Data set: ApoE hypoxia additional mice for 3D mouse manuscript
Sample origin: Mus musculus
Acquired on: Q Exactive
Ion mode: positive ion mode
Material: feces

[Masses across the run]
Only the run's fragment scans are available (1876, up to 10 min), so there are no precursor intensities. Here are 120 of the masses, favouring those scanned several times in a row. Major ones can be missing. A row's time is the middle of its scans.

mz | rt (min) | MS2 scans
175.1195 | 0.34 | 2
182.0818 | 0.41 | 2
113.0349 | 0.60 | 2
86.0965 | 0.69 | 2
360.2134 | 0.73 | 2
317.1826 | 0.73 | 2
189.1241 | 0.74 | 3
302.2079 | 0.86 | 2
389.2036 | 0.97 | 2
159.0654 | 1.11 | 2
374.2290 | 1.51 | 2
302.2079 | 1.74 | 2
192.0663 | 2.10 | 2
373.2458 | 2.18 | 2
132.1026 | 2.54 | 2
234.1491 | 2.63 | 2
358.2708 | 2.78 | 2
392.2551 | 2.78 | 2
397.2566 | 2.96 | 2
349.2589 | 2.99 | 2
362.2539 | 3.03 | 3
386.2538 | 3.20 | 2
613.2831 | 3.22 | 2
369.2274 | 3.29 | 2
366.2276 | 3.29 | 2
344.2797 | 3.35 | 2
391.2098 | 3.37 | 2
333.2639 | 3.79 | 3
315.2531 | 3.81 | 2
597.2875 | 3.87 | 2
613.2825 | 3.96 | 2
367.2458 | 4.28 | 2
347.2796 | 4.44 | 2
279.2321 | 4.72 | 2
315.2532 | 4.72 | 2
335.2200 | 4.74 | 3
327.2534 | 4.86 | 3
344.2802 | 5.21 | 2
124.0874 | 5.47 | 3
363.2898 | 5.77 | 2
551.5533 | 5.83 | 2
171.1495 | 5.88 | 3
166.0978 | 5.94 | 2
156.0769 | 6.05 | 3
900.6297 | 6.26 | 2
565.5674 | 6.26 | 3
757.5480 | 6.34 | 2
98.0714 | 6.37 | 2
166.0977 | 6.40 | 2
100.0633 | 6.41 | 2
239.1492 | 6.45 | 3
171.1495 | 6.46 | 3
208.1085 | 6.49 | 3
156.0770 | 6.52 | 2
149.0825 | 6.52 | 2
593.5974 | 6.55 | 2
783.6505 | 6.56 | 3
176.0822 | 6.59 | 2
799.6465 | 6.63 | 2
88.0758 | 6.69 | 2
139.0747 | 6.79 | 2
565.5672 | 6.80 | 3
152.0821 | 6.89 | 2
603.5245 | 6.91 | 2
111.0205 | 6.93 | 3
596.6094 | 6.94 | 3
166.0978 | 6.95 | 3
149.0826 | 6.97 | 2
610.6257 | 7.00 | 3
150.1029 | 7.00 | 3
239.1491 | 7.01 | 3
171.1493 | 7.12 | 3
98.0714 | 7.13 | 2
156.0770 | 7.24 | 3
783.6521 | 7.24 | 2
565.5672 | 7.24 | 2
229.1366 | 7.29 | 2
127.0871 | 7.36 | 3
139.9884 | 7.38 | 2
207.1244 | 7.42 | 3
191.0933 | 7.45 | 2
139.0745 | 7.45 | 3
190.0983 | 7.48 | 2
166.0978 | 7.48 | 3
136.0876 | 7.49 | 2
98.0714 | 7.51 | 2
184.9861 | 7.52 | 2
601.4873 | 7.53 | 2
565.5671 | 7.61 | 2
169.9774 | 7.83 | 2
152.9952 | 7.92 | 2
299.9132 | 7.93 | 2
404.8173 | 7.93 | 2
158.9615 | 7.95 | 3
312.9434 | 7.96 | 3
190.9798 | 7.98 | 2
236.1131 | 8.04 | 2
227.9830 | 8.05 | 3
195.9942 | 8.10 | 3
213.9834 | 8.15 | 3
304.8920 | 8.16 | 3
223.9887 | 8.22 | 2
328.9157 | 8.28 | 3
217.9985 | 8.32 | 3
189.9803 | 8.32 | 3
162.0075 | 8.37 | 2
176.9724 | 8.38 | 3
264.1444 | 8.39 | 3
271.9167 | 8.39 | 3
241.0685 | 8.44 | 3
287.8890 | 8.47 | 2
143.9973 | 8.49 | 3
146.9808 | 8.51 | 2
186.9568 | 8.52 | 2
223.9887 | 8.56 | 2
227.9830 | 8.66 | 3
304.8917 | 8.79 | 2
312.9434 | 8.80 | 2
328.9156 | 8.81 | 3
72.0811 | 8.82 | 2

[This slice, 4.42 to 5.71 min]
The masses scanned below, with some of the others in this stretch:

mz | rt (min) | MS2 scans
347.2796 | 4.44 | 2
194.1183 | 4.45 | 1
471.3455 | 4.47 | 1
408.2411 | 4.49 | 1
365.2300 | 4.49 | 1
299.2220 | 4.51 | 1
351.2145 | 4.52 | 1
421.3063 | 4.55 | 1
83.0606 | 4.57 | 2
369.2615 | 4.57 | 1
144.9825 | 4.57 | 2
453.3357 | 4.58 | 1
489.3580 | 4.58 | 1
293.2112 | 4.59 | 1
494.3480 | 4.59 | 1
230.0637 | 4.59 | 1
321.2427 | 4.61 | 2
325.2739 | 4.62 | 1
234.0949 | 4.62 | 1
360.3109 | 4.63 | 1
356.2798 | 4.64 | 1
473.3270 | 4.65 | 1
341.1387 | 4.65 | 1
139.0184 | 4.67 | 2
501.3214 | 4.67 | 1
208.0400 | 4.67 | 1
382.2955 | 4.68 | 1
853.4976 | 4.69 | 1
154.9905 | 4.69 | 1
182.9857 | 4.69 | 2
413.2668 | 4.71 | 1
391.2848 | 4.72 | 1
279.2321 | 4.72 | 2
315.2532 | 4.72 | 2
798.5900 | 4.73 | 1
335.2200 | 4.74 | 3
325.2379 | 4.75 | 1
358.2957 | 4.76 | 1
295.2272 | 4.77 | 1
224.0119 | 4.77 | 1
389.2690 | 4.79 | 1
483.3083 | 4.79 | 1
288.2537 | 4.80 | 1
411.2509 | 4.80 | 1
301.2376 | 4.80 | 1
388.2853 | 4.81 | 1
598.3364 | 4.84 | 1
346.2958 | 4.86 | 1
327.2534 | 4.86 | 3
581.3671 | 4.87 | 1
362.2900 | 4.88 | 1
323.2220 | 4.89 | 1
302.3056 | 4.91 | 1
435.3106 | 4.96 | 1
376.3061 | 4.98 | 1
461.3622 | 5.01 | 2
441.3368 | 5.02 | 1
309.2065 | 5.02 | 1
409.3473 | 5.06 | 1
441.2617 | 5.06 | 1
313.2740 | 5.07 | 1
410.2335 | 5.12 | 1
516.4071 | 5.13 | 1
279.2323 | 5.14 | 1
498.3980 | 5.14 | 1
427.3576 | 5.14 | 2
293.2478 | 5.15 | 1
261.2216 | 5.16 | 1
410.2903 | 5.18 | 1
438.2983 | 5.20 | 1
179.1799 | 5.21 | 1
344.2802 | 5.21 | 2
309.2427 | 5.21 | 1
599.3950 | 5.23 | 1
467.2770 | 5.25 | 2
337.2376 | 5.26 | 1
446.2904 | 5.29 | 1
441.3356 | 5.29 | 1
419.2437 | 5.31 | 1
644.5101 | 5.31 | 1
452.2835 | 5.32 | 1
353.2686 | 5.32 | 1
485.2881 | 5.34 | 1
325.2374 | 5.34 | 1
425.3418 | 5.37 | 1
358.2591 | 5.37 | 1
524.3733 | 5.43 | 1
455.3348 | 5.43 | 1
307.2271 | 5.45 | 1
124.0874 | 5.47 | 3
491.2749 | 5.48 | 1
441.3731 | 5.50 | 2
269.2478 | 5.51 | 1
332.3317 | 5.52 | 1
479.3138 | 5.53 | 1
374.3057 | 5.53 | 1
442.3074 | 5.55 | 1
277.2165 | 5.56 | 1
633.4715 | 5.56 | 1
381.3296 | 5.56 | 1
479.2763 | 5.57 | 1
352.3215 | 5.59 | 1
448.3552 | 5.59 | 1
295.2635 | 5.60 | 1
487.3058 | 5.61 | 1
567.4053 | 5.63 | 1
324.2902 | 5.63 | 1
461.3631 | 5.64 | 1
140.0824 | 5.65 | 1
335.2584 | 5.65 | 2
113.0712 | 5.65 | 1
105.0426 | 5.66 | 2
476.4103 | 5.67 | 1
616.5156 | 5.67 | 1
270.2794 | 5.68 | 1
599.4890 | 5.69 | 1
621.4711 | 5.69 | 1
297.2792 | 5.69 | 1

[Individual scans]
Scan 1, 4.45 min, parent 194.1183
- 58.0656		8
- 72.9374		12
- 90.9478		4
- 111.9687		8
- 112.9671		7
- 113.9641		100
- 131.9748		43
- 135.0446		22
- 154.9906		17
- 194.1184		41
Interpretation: Best ion formula, uncertain: C11H16NO2+. This scan alone may not settle the call. Some main peaks are unassigned, so the spectrum may be mixed.

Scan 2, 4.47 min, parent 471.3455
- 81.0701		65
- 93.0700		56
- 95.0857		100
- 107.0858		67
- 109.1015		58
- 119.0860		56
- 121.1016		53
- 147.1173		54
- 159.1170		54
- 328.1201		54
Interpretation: Best ion formula, uncertain: C28H48NaO4+.
Fragment ions:
81.0701 = C6H9+
93.0700 = C7H9+
95.0857 = C7H11+
107.0858 = C8H11+
109.1015 = C8H13+
119.0860 = C9H11+
121.1016 = C9H13+
147.1173 = C11H15+
159.1170 = C12H15+

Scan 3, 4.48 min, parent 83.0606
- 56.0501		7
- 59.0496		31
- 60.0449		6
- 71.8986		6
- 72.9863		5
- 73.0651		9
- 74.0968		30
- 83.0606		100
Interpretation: The ion is C4H7N2+. This scan alone may not settle the call.

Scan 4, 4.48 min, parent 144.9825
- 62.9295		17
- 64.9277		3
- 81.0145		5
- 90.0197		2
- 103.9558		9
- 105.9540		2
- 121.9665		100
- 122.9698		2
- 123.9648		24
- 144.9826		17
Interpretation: Reads as inorganic or metal-containing ion.

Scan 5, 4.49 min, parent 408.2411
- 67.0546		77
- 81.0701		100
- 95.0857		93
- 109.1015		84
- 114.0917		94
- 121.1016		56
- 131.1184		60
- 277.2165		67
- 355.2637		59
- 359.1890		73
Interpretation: Best ion formula, uncertain: C19H38NO6S+.
Fragment ions:
67.0546 = C5H7+
81.0701 = C6H9+
95.0857 = C7H11+
109.1015 = C8H13+
121.1016 = C9H13+
277.2165 = C18H29O2+
359.1890 = C18H31O5S+

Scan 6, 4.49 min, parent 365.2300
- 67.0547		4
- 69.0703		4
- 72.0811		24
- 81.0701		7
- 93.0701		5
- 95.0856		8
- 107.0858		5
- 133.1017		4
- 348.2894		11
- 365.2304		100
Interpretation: Best ion formula, uncertain: C19H34NaO5+.
Fragment ions:
67.0547 = C5H7+
69.0703 = C5H9+
81.0701 = C6H9+
93.0701 = C7H9+
95.0856 = C7H11+
107.0858 = C8H11+
133.1017 = C10H13+
365.2304 = C19H34NaO5+ precursor

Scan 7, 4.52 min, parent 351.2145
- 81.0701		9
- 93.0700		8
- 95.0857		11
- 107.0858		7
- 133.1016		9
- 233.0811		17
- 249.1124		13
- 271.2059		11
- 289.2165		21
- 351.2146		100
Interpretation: Best ion formula, uncertain: C18H32NaO5+.
Fragment ions:
81.0701 = C6H9+
93.0700 = C7H9+
95.0857 = C7H11+
107.0858 = C8H11+
133.1016 = C10H13+
351.2146 = C18H32NaO5+ precursor

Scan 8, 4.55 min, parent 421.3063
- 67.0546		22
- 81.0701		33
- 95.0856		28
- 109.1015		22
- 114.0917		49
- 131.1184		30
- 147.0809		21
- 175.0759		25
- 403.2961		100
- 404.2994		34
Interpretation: Best ion formula, uncertain: C24H41N2O4+.
Fragment ions:
67.0546 = C5H7+
81.0701 = C6H9+
95.0856 = C7H11+
109.1015 = C8H13+
114.0917 = C6H12NO+
131.1184 = C6H15N2O+
147.0809 = C10H11O+
175.0759 = C11H11O2+
403.2961 = C24H39N2O3+ (H2O lost)

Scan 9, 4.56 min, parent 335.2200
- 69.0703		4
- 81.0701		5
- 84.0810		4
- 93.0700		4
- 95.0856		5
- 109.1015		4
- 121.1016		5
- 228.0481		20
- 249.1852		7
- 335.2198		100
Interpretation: Low-mass fragments fit 121.1016 C9H13+, 109.1015 C8H13+, 95.0856 C7H11+, 93.0700 C7H9+, 84.0810 C5H10N+, 81.0701 C6H9+, 69.0703 C5H9+. Commonly read as 84.0810 (lysine or pipecolate immonium), though other structures fit.

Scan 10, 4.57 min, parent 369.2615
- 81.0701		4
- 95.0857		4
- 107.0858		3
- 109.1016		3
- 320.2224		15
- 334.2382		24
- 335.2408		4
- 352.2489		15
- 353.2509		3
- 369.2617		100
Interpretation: The ion is C19H38NaO5+. This ion alone may not settle the call.

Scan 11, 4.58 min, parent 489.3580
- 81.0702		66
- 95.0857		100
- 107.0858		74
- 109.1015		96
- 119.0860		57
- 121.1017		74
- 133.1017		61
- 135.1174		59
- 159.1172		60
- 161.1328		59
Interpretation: Low-mass fragments fit 161.1328 C12H17+, 159.1172 C12H15+, 135.1174 C10H15+, 133.1017 C10H13+, 121.1017 C9H13+, 119.0860 C9H11+, 109.1015 C8H13+, 107.0858 C8H11+, 95.0857 C7H11+, 81.0702 C6H9+.

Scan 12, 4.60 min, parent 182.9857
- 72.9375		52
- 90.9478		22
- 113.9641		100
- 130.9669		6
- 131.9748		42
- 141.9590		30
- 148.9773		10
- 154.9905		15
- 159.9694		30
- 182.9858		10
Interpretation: Reads as inorganic or metal-containing ion.

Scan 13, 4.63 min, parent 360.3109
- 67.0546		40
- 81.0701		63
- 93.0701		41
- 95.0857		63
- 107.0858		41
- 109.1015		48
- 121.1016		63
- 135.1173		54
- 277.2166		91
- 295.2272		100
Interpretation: Ion C20H42NO4+, likely [M+NH4]+ of C20H38O4; structure open.
Fragment ions:
67.0546 = C5H7+
81.0701 = C6H9+
93.0701 = C7H9+
95.0857 = C7H11+
107.0858 = C8H11+
109.1015 = C8H13+
121.1016 = C9H13+
135.1173 = C10H15+

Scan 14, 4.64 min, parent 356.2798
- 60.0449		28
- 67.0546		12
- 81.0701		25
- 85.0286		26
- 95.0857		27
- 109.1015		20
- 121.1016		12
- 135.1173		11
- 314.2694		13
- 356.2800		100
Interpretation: acylcarnitine; CAR 13:1; C20H37NO4; [M+H]+.
Fragment ions:
60.0449 = C2H6NO+
67.0546 = C5H7+
81.0701 = C6H9+
85.0286 = C4H5O2+
95.0857 = C7H11+
109.1015 = C8H13+
121.1016 = C9H13+
135.1173 = C10H15+
314.2694 = C18H36NO3+ (C2H2O lost)
356.2800 = C20H38NO4+ precursor

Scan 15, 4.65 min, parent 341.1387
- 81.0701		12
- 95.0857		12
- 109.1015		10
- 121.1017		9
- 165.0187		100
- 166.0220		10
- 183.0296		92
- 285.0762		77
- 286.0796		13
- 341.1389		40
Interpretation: [M+H]+ of C20H20O5; probably 6-Prenylnaringenin, CC(C)=CCc1c(O)cc2c(c1O)C(=O)CC(c1ccc(O)cc1)O2 or a near isomer.
Fragment ions:
81.0701 = C6H9+
95.0857 = C7H11+
109.1015 = C8H13+
121.1017 = C9H13+
165.0187 = C8H5O4+ (C12H16O lost)
183.0296 = C8H7O5+ (C12H14 lost)
285.0762 = C16H13O5+ (C4H8 lost)
341.1389 = C20H21O5+ precursor

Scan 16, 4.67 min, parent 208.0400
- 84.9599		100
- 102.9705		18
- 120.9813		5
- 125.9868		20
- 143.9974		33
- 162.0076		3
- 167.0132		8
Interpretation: Probably not a sample metabolite as such: calcium adduct ion, CaC7H10N3O2+.

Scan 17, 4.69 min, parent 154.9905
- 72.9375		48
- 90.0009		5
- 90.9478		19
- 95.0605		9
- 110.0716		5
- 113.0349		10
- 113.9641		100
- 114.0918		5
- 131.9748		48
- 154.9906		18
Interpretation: Reads as inorganic or metal-containing ion.

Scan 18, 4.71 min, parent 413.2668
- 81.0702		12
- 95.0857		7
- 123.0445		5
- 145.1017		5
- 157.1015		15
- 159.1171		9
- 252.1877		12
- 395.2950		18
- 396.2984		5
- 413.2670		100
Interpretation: Ion C24H38NaO4+, likely [M+Na]+ of C24H38O4; structure open.
Candidates for C24H38O4 [M+Na]+, with the chance of each:
12-Ketolithocholic acid, CC(CCC(=O)O)C1CCC2C3CCC4CC(O)CCC4(C)C3CC(=O)C12C: 0.19
3a,7k-chenodeoxy-cholic-acid, CC(CCC(=O)O)C1CCC2C3C(=O)CC4CC(O)CCC4(C)C3CCC12C: 0.09
CC(CCC(=O)O)C1CCC2C3CC(=O)C4CC(O)CCC4(C)C3CCC12C: 0.06
COC(=O)CC(C)C1CCC2C3C(O)CC4CC(=O)CCC4(C)C3CCC12C: 0.03
not listed: 0.63
Fragment ions:
81.0702 = C6H9+
95.0857 = C7H11+
123.0445 = C7H7O2+
145.1017 = C11H13+
157.1015 = C12H13+
159.1171 = C12H15+
413.2670 = C24H38NaO4+ precursor

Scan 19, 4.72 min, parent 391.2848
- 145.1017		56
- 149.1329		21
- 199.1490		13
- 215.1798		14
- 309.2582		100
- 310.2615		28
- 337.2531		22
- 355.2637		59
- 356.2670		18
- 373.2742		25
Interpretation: Appears at about the same time as scan 18, and together they fit one molecule, C24H38O4, as [M+Na]+ there and [M+H]+ here. Putatively 12-Ketolithocholic acid (C24H38O4, [M+H]+): CC(CCC(=O)O)C1CCC2C3CCC4CC(O)CCC4(C)C3CC(=O)C12C.
Fragment ions:
145.1017 = C11H13+
149.1329 = C11H17+
199.1490 = C15H19+ (C9H20O4 lost)
215.1798 = C16H23+ (C8H16O4 lost)
309.2582 = C23H33+
337.2531 = C24H33O+ (3 H2O lost)
355.2637 = C24H35O2+ (2 H2O lost)
373.2742 = C24H37O3+ (H2O lost)

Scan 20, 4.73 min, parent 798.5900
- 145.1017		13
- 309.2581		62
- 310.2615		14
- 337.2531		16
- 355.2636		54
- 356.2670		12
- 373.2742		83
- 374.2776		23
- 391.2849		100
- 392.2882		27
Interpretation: Comes out with scan 19, and the two masses fit one molecule, C24H38O4, as [M+H]+ there and [2M+NH4]+ here. [2M+NH4]+ of C24H38O4; probably 12-Ketolithocholic acid, CC(CCC(=O)O)C1CCC2C3CCC4CC(O)CCC4(C)C3CC(=O)C12C or a near isomer. This ion alone may not settle the call.
Fragment ions:
145.1017 = C11H13+
309.2581 = C23H33+
337.2531 = C24H33O+
355.2636 = C24H35O2+
373.2742 = C24H37O3+
391.2849 = C24H39O4+

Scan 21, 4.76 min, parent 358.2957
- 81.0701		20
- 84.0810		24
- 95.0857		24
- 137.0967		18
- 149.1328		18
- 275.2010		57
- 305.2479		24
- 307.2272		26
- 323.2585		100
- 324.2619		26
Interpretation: Best ion formula, uncertain: C20H40NO4+.
Fragment ions:
81.0701 = C6H9+
95.0857 = C7H11+
137.0967 = C9H13O+
149.1328 = C11H17+
305.2479 = C20H33O2+ (2 H2O + NH3 lost)
323.2585 = C20H35O3+ (H2O + NH3 lost)

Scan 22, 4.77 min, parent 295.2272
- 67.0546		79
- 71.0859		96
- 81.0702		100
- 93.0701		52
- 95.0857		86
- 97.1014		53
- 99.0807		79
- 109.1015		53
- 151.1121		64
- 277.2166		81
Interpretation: Ion C18H31O3+, likely [M+H]+ of C18H30O3; structure open.
Fragment ions:
67.0546 = C5H7+
71.0859 = C5H11+
81.0702 = C6H9+
93.0701 = C7H9+
95.0857 = C7H11+
97.1014 = C7H13+ (C11H18O3 lost)
99.0807 = C6H11O+ (C12H20O2 lost)
109.1015 = C8H13+ (C10H18O3 lost)
151.1121 = C10H15O+ (C8H16O2 lost)
277.2166 = C18H29O2+ (H2O lost)

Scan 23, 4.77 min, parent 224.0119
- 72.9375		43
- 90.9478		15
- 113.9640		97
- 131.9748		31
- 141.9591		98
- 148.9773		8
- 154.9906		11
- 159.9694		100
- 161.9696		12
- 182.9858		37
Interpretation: Reads as inorganic or metal-containing ion.

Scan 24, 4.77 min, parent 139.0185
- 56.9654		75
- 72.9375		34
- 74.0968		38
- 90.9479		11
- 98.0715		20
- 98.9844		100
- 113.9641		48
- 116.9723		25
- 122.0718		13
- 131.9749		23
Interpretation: Unknown.

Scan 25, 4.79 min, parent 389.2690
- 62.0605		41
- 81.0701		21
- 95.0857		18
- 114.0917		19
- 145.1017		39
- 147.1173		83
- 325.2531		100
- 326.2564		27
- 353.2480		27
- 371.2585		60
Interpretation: Ion C24H37O4+, likely [M+H]+ of C24H36O4; structure open.
Candidates for C24H36O4 [M+H]+, with the chance of each:
3,12-Diketocholanic acid, CC(CCC(=O)O)C1CCC2C3CCC4CC(=O)CCC4(C)C3CC(=O)C12C: 0.48
7,12-Dioxo-5beta-cholan-24-oic acid, CC(CCC(=O)O)C1CCC2C3C(=O)CC4CCCCC4(C)C3CC(=O)C12C: 0.04
CC(CCC(=O)O)C1CCC2C3CCC4CCCC(=O)C4(C)C3CC(=O)C12C: 0.04
3,7-Diketocholanic acid, CC(CCC(=O)O)C1CCC2C3C(=O)CC4CC(=O)CCC4(C)C3CCC12C: 0.03
not listed: 0.41
Fragment ions:
81.0701 = C6H9+
95.0857 = C7H11+
145.1017 = C11H13+
147.1173 = C11H15+
325.2531 = C23H33O+ (CH2O2 + H2O lost)
353.2480 = C24H33O2+ (2 H2O lost)
371.2585 = C24H35O3+ (H2O lost)

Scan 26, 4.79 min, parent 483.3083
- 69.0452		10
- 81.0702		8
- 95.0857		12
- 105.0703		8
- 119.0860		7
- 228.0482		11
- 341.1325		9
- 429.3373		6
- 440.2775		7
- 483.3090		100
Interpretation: Low-mass fragments fit 119.0860 C9H11+, 105.0703 C8H9+, 95.0857 C7H11+, 81.0702 C6H9+, 69.0452 C3H5N2+.

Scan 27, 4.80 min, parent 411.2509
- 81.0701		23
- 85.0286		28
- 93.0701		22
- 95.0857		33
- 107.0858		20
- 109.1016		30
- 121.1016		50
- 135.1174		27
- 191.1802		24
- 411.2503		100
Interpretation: Elutes with scan 25, and the two masses fit one molecule, C24H36O4, as [M+H]+ there and [M+Na]+ here. That would make the ion C24H36NaO4+.
Fragment ions:
81.0701 = C6H9+
85.0286 = C4H5O2+
93.0701 = C7H9+
95.0857 = C7H11+
107.0858 = C8H11+
109.1016 = C8H13+
121.1016 = C9H13+
135.1174 = C10H15+
191.1802 = C14H23+
411.2503 = C24H36NaO4+ precursor

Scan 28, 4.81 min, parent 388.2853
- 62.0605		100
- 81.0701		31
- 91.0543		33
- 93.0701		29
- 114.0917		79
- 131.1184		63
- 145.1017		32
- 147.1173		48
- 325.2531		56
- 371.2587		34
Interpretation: A weak lead: FA 22:5 amide of glycine, C24H37NO3, [M+H]+.
Fragment ions:
62.0605 = C2H8NO+
81.0701 = C6H9+
91.0543 = C7H7+
93.0701 = C7H9+
114.0917 = C6H12NO+
145.1017 = C11H13+
147.1173 = C11H15+
325.2531 = C23H33O+ (CH5NO2 lost)
371.2587 = C24H35O3+ (NH3 lost)

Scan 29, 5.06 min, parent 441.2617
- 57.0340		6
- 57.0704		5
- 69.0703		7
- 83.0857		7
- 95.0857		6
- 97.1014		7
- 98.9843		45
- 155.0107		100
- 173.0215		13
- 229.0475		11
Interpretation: A weak lead: LPG O-14:1, C20H41O8P, [M+H]+.
Fragment ions:
57.0340 = C3H5O+
57.0704 = C4H9+
69.0703 = C5H9+
83.0857 = C6H11+
95.0857 = C7H11+
97.1014 = C7H13+
98.9843 = H4O4P+
155.0107 = C3H8O5P+
173.0215 = C3H10O6P+
229.0475 = C6H14O7P+

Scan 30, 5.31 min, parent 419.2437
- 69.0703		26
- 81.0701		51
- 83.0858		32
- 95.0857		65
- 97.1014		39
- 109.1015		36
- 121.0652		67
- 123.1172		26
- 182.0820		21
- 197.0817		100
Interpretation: Best ion formula, uncertain: C24H35O6+.
Fragment ions:
69.0703 = C5H9+
81.0701 = C6H9+
83.0858 = C6H11+
95.0857 = C7H11+
97.1014 = C7H13+
109.1015 = C8H13+
121.0652 = C8H9O+
123.1172 = C9H15+
197.0817 = C10H13O4+

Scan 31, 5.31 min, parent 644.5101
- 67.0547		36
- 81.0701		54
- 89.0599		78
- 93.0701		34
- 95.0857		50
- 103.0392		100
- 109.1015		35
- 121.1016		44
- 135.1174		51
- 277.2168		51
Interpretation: Ion C36H70NO8+, likely [M+NH4]+ of C36H66O8; structure open. Class: Fatty Acyls.
Fragment ions:
67.0547 = C5H7+
81.0701 = C6H9+
93.0701 = C7H9+
95.0857 = C7H11+
103.0392 = C4H7O3+
109.1015 = C8H13+
121.1016 = C9H13+
135.1174 = C10H15+
277.2168 = C18H29O2+

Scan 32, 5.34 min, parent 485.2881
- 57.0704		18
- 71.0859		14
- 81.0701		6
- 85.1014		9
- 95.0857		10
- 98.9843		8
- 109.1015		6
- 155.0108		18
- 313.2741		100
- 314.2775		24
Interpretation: Tentative: LPG 16:0 (C22H45O9P, [M+H]+).
Fragment ions:
109.1015 = C8H13+
155.0108 = C3H8O5P+
313.2741 = C19H37O3+ (C3H9O6P lost)

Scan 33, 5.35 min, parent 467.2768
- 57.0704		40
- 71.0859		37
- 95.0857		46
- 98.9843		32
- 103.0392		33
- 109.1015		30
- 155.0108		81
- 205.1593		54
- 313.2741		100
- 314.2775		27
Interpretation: Appears at about the same time as scan 32, and together they fit one molecule, C22H45O9P, as [M+H]+ there and [M+H-H2O]+ here. From this scan alone: Candidate ion formulas, none certain: C22H44O8P+, score 0.51. The first would be C22H43O8P as [M+H]+. If C22H44O8P+: fragments: 313.2741 C19H37O3+, 205.1593 C14H21O+, 155.0108 C3H8O5P+, 109.1015 C8H13+, 103.0392 C4H7O3+, 98.9843 H4O4P+, 95.0857 C7H11+, 71.0859 C5H11+, 57.0704 C4H9+.

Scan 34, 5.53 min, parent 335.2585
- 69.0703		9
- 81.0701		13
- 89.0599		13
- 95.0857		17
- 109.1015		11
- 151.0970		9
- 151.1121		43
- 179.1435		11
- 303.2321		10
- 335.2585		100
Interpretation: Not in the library, but it fragments like FA 18:4 offset by +58.0419 = +C3H6O. 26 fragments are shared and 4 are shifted. Ion C21H35O3+, neutral C21H34O3. The scaffold is a hypothesis.
Fragment ions:
69.0703 = C5H9+
81.0701 = C6H9+
95.0857 = C7H11+
109.1015 = C8H13+
151.1121 = C10H15O+ (C11H20O2 lost)
179.1435 = C12H19O+ (C9H16O2 lost)
335.2585 = C21H35O3+ precursor

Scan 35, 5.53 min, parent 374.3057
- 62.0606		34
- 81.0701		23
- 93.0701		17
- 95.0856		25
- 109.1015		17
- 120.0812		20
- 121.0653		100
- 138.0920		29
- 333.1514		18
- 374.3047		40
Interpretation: Level 3: related to FA 18:2 amide of tyramine, with -C2H2 (-26.0157 Da). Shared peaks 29, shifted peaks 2. That gives C24H39NO2 ([M+H]+). The formula is firmer than the structure.
Fragment ions:
81.0701 = C6H9+
93.0701 = C7H9+
95.0856 = C7H11+
109.1015 = C8H13+
121.0653 = C8H9O+
138.0920 = C8H12NO+
374.3047 = C24H40NO2+ precursor

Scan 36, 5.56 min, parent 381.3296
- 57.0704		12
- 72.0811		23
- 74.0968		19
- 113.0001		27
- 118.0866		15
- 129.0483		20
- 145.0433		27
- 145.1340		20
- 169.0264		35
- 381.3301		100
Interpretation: Low-mass fragments fit 145.1340 C7H17N2O+, 118.0866 C5H12NO2+, 74.0968 C4H12N+, 72.0811 C4H10N+, 57.0704 C4H9+.

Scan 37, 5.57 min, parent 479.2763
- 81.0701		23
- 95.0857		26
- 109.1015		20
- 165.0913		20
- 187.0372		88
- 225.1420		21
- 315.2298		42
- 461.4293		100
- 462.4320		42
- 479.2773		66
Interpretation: Low-mass fragments fit 109.1015 C8H13+, 95.0857 C7H11+, 81.0701 C6H9+.

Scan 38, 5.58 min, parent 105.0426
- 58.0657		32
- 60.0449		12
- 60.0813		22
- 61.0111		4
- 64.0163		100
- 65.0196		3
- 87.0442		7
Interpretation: The ion is C4H6N2Na+. This ion alone may not settle the call.
Fragment ions:
64.0163 = C2H3NNa+ (C2H3N lost)

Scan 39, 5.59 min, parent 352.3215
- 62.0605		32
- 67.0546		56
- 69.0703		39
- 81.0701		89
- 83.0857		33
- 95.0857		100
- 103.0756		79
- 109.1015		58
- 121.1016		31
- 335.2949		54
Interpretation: The ion is C22H42NO2+.
Fragment ions:
67.0546 = C5H7+
69.0703 = C5H9+
81.0701 = C6H9+
83.0857 = C6H11+
95.0857 = C7H11+
103.0756 = C5H11O2+
109.1015 = C8H13+
121.1016 = C9H13+
335.2949 = C22H39O2+ (NH3 lost)

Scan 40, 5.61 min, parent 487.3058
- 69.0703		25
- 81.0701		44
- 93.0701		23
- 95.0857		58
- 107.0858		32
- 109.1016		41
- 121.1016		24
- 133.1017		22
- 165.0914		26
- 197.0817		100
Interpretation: Level 4: C29H43O6+.
Fragment ions:
69.0703 = C5H9+
81.0701 = C6H9+
93.0701 = C7H9+
95.0857 = C7H11+
107.0858 = C8H11+
109.1016 = C8H13+
121.1016 = C9H13+
133.1017 = C10H13+
165.0914 = C10H13O2+
197.0817 = C10H13O4+

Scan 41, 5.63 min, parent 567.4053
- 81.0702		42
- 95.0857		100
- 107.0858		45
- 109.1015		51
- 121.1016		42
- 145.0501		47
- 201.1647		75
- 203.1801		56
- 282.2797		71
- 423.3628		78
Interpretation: The ion is C36H55O5+. Class: Prenol lipids.
Fragment ions:
81.0702 = C6H9+
95.0857 = C7H11+
107.0858 = C8H11+
109.1015 = C8H13+
121.1016 = C9H13+
145.0501 = C6H9O4+
201.1647 = C15H21+
203.1801 = C15H23+
423.3628 = C30H47O+ (C6H8O4 lost)

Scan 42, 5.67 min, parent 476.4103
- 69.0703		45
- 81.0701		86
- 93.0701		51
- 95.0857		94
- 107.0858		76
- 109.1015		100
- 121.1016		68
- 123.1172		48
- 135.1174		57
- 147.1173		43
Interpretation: Ion C30H54NO3+, likely [M+NH4]+ of C30H50O3; structure open.
Fragment ions:
69.0703 = C5H9+
81.0701 = C6H9+
93.0701 = C7H9+
95.0857 = C7H11+
107.0858 = C8H11+
109.1015 = C8H13+
121.1016 = C9H13+
123.1172 = C9H15+
135.1174 = C10H15+
147.1173 = C11H15+

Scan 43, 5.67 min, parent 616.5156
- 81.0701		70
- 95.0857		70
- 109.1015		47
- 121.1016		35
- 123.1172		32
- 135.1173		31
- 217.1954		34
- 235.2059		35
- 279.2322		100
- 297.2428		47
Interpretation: The ion is C35H70NO7+. Class: Fatty Acyls.
Fragment ions:
81.0701 = C6H9+
95.0857 = C7H11+
109.1015 = C8H13+
121.1016 = C9H13+
123.1172 = C9H15+
135.1173 = C10H15+
217.1954 = C16H25+
235.2059 = C16H27O+
279.2322 = C18H31O2+
297.2428 = C18H33O3+

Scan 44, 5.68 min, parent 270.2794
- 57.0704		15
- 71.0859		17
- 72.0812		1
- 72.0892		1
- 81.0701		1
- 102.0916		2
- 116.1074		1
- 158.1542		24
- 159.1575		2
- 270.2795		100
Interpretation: Ion C17H36NO+, likely [M+H]+ of C17H35NO; structure open.
Candidates for C17H35NO [M+H]+, with the chance of each:
N,N-bis(2-ethylhexyl)formamide, CCCCC(CC)CN(C=O)CC(CC)CCCC: 0.28
N,N-dioctylformamide, CCCCCCCCN(C=O)CCCCCCCC: 0.06
N-octylnonanamide, CCCCCCCCNC(=O)CCCCCCCC: 0.04
not listed: 0.62
Fragment ions:
57.0704 = C4H9+
71.0859 = C5H11+ (C12H25NO lost)
102.0916 = C5H12NO+ (C12H24 lost)
158.1542 = C9H20NO+ (C8H16 lost)
270.2795 = C17H36NO+ precursor

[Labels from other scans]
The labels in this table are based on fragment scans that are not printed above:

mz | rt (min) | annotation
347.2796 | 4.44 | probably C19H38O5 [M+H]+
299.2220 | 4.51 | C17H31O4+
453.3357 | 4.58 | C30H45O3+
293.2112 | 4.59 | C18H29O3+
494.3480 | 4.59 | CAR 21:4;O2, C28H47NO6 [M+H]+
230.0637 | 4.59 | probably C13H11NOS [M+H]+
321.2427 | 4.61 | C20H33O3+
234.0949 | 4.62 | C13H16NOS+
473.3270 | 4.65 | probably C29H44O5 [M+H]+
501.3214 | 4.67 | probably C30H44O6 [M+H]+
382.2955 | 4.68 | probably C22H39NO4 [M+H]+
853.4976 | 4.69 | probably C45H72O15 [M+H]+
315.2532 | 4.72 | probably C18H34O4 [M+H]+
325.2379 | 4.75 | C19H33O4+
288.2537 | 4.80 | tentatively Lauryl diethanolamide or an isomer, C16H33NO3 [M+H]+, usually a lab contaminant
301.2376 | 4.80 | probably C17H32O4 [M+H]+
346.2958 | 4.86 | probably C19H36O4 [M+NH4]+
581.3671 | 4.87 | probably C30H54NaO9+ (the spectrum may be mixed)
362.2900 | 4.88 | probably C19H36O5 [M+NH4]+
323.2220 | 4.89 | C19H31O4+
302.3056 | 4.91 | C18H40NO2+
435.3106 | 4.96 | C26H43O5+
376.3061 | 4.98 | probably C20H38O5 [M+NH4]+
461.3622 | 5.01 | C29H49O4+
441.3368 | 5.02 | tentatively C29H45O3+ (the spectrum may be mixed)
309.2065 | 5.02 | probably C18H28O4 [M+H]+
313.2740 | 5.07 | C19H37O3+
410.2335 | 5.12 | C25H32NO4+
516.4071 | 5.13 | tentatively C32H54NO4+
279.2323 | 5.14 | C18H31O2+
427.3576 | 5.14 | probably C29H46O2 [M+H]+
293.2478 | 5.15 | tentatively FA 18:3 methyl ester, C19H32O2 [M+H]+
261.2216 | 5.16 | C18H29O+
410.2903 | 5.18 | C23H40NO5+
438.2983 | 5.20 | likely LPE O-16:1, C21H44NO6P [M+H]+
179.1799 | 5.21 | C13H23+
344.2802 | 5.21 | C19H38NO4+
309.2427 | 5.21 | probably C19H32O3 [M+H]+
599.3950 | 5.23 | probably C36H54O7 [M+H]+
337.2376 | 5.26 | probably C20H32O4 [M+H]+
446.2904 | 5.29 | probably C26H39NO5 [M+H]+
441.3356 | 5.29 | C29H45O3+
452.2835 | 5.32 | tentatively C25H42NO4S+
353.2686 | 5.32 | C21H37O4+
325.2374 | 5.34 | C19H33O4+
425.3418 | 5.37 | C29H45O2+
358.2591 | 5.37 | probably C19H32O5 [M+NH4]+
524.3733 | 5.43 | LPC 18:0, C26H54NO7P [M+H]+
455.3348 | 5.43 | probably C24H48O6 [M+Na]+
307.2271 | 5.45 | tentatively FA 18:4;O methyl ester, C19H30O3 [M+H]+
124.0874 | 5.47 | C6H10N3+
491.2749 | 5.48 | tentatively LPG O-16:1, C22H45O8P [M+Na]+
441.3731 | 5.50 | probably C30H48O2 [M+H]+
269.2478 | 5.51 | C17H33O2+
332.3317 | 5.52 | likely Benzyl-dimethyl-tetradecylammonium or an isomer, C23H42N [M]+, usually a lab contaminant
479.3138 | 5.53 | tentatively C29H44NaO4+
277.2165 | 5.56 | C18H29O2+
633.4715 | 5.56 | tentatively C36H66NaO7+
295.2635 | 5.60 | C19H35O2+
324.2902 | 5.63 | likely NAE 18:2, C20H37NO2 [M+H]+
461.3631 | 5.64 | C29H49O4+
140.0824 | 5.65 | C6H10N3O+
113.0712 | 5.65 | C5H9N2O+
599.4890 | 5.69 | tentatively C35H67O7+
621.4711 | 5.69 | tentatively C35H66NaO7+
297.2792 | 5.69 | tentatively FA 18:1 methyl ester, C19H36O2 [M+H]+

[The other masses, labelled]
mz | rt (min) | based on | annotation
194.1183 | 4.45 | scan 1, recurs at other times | tentatively C11H16NO2+ (the spectrum may be mixed) (perhaps background, or a peak's tail)
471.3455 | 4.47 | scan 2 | tentatively C28H48NaO4+
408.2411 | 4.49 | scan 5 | tentatively C19H38NO6S+
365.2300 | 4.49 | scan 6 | tentatively C19H34NaO5+
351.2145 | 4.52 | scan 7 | tentatively C18H32NaO5+
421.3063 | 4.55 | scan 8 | tentatively C24H41N2O4+
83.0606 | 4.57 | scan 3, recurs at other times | probably C4H7N2+ (perhaps background, or a peak's tail)
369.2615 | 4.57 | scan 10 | probably C19H38NaO5+
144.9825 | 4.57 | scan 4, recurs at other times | probably an inorganic or metal-containing ion (perhaps background, or a peak's tail)
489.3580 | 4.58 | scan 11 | not assigned
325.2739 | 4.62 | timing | probably [M+H-H2O]+ of the molecule that gives 360.3109 (C20H38O4)
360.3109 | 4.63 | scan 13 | probably C20H38O4 [M+NH4]+
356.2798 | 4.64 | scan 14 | CAR 13:1, C20H37NO4 [M+H]+
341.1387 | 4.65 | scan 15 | likely 6-Prenylnaringenin or an isomer, C20H20O5 [M+H]+
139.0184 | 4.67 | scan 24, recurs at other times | not assigned (perhaps background, or a peak's tail)
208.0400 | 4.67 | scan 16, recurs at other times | probably a calcium adduct ion (perhaps background, or a peak's tail)
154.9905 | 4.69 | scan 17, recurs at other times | probably an inorganic or metal-containing ion (perhaps background, or a peak's tail)
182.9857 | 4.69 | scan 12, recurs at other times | probably an inorganic or metal-containing ion (perhaps background, or a peak's tail)
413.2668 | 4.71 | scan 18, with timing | probably [M+Na]+ of the molecule that gives 391.2848 (putatively 12-Ketolithocholic acid)
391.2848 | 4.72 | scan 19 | putatively 12-Ketolithocholic acid, C24H38O4 [M+H]+
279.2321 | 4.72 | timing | probably [M+H-2H2O]+ of the molecule that gives 315.2532 (C18H34O4)
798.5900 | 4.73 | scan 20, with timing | probably [2M+NH4]+ of the molecule that gives 391.2848 (putatively 12-Ketolithocholic acid)
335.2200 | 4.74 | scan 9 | not assigned
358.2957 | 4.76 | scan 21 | tentatively C20H40NO4+
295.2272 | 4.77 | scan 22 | probably C18H30O3 [M+H]+
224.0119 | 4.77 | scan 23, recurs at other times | probably an inorganic or metal-containing ion (perhaps background, or a peak's tail)
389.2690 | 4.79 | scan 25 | probably C24H36O4 [M+H]+
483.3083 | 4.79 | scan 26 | not assigned
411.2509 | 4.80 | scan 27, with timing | probably [M+Na]+ of the molecule that gives 389.2690 (C24H36O4)
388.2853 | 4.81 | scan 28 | tentatively FA 22:5 amide of glycine, C24H37NO3 [M+H]+
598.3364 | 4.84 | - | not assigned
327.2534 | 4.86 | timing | probably [M+H-H2O]+ of the molecule that gives 362.2900 (C19H36O5)
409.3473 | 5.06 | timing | probably [M+H-H2O]+ of the molecule that gives 427.3576 (C29H46O2)
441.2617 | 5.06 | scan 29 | tentatively LPG O-14:1, C20H41O8P [M+H]+
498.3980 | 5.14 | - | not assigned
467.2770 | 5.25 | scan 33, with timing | probably [M+H-H2O]+ of the molecule that gives 485.2881 (tentatively LPG 16:0 or an isomer)
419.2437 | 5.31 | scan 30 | tentatively C24H35O6+
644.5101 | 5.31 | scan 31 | probably C36H66O8 [M+NH4]+
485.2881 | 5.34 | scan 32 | tentatively LPG 16:0 or an isomer, C22H45O9P [M+H]+
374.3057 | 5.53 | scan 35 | probably C24H39NO2 [M+H]+
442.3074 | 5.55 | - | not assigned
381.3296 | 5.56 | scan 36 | not assigned
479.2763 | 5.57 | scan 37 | not assigned
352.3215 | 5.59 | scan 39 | C22H42NO2+
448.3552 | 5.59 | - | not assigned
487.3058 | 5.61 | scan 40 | C29H43O6+
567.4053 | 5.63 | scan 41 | C36H55O5+
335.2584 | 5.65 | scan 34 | C21H35O3+
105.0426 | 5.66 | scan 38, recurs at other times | probably C4H6N2Na+ (perhaps background, or a peak's tail)
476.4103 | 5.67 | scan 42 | probably C30H50O3 [M+NH4]+
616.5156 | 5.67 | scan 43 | C35H70NO7+
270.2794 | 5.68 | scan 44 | probably C17H35NO [M+H]+

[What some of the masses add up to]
- At 4.63 min, 2 masses probably come from one molecule, C20H38O4: 360.3109 [M+NH4]+ and 325.2739 [M+H-H2O]+.
- At 4.72 min, 3 masses probably come from one molecule, putatively 12-Ketolithocholic acid (C24H38O4): 391.2848 [M+H]+, 413.2668 [M+Na]+ and 798.5900 [2M+NH4]+.
- At 4.72 min, 2 masses probably come from one molecule, C18H34O4: 315.2532 [M+H]+ and 279.2321 [M+H-2H2O]+.
- At 4.79 min, 2 masses probably come from one molecule, C24H36O4: 389.2690 [M+H]+ and 411.2509 [M+Na]+.
- At 4.88 min, 2 masses probably come from one molecule, C19H36O5: 362.2900 [M+NH4]+ and 327.2534 [M+H-H2O]+.
- At 5.14 min, 2 masses probably come from one molecule, C29H46O2: 427.3576 [M+H]+ and 409.3473 [M+H-H2O]+.
- At 5.34 min, 2 masses probably come from one molecule, tentatively LPG 16:0 or an isomer (C22H45O9P): 485.2881 [M+H]+ and 467.2770 [M+H-H2O]+.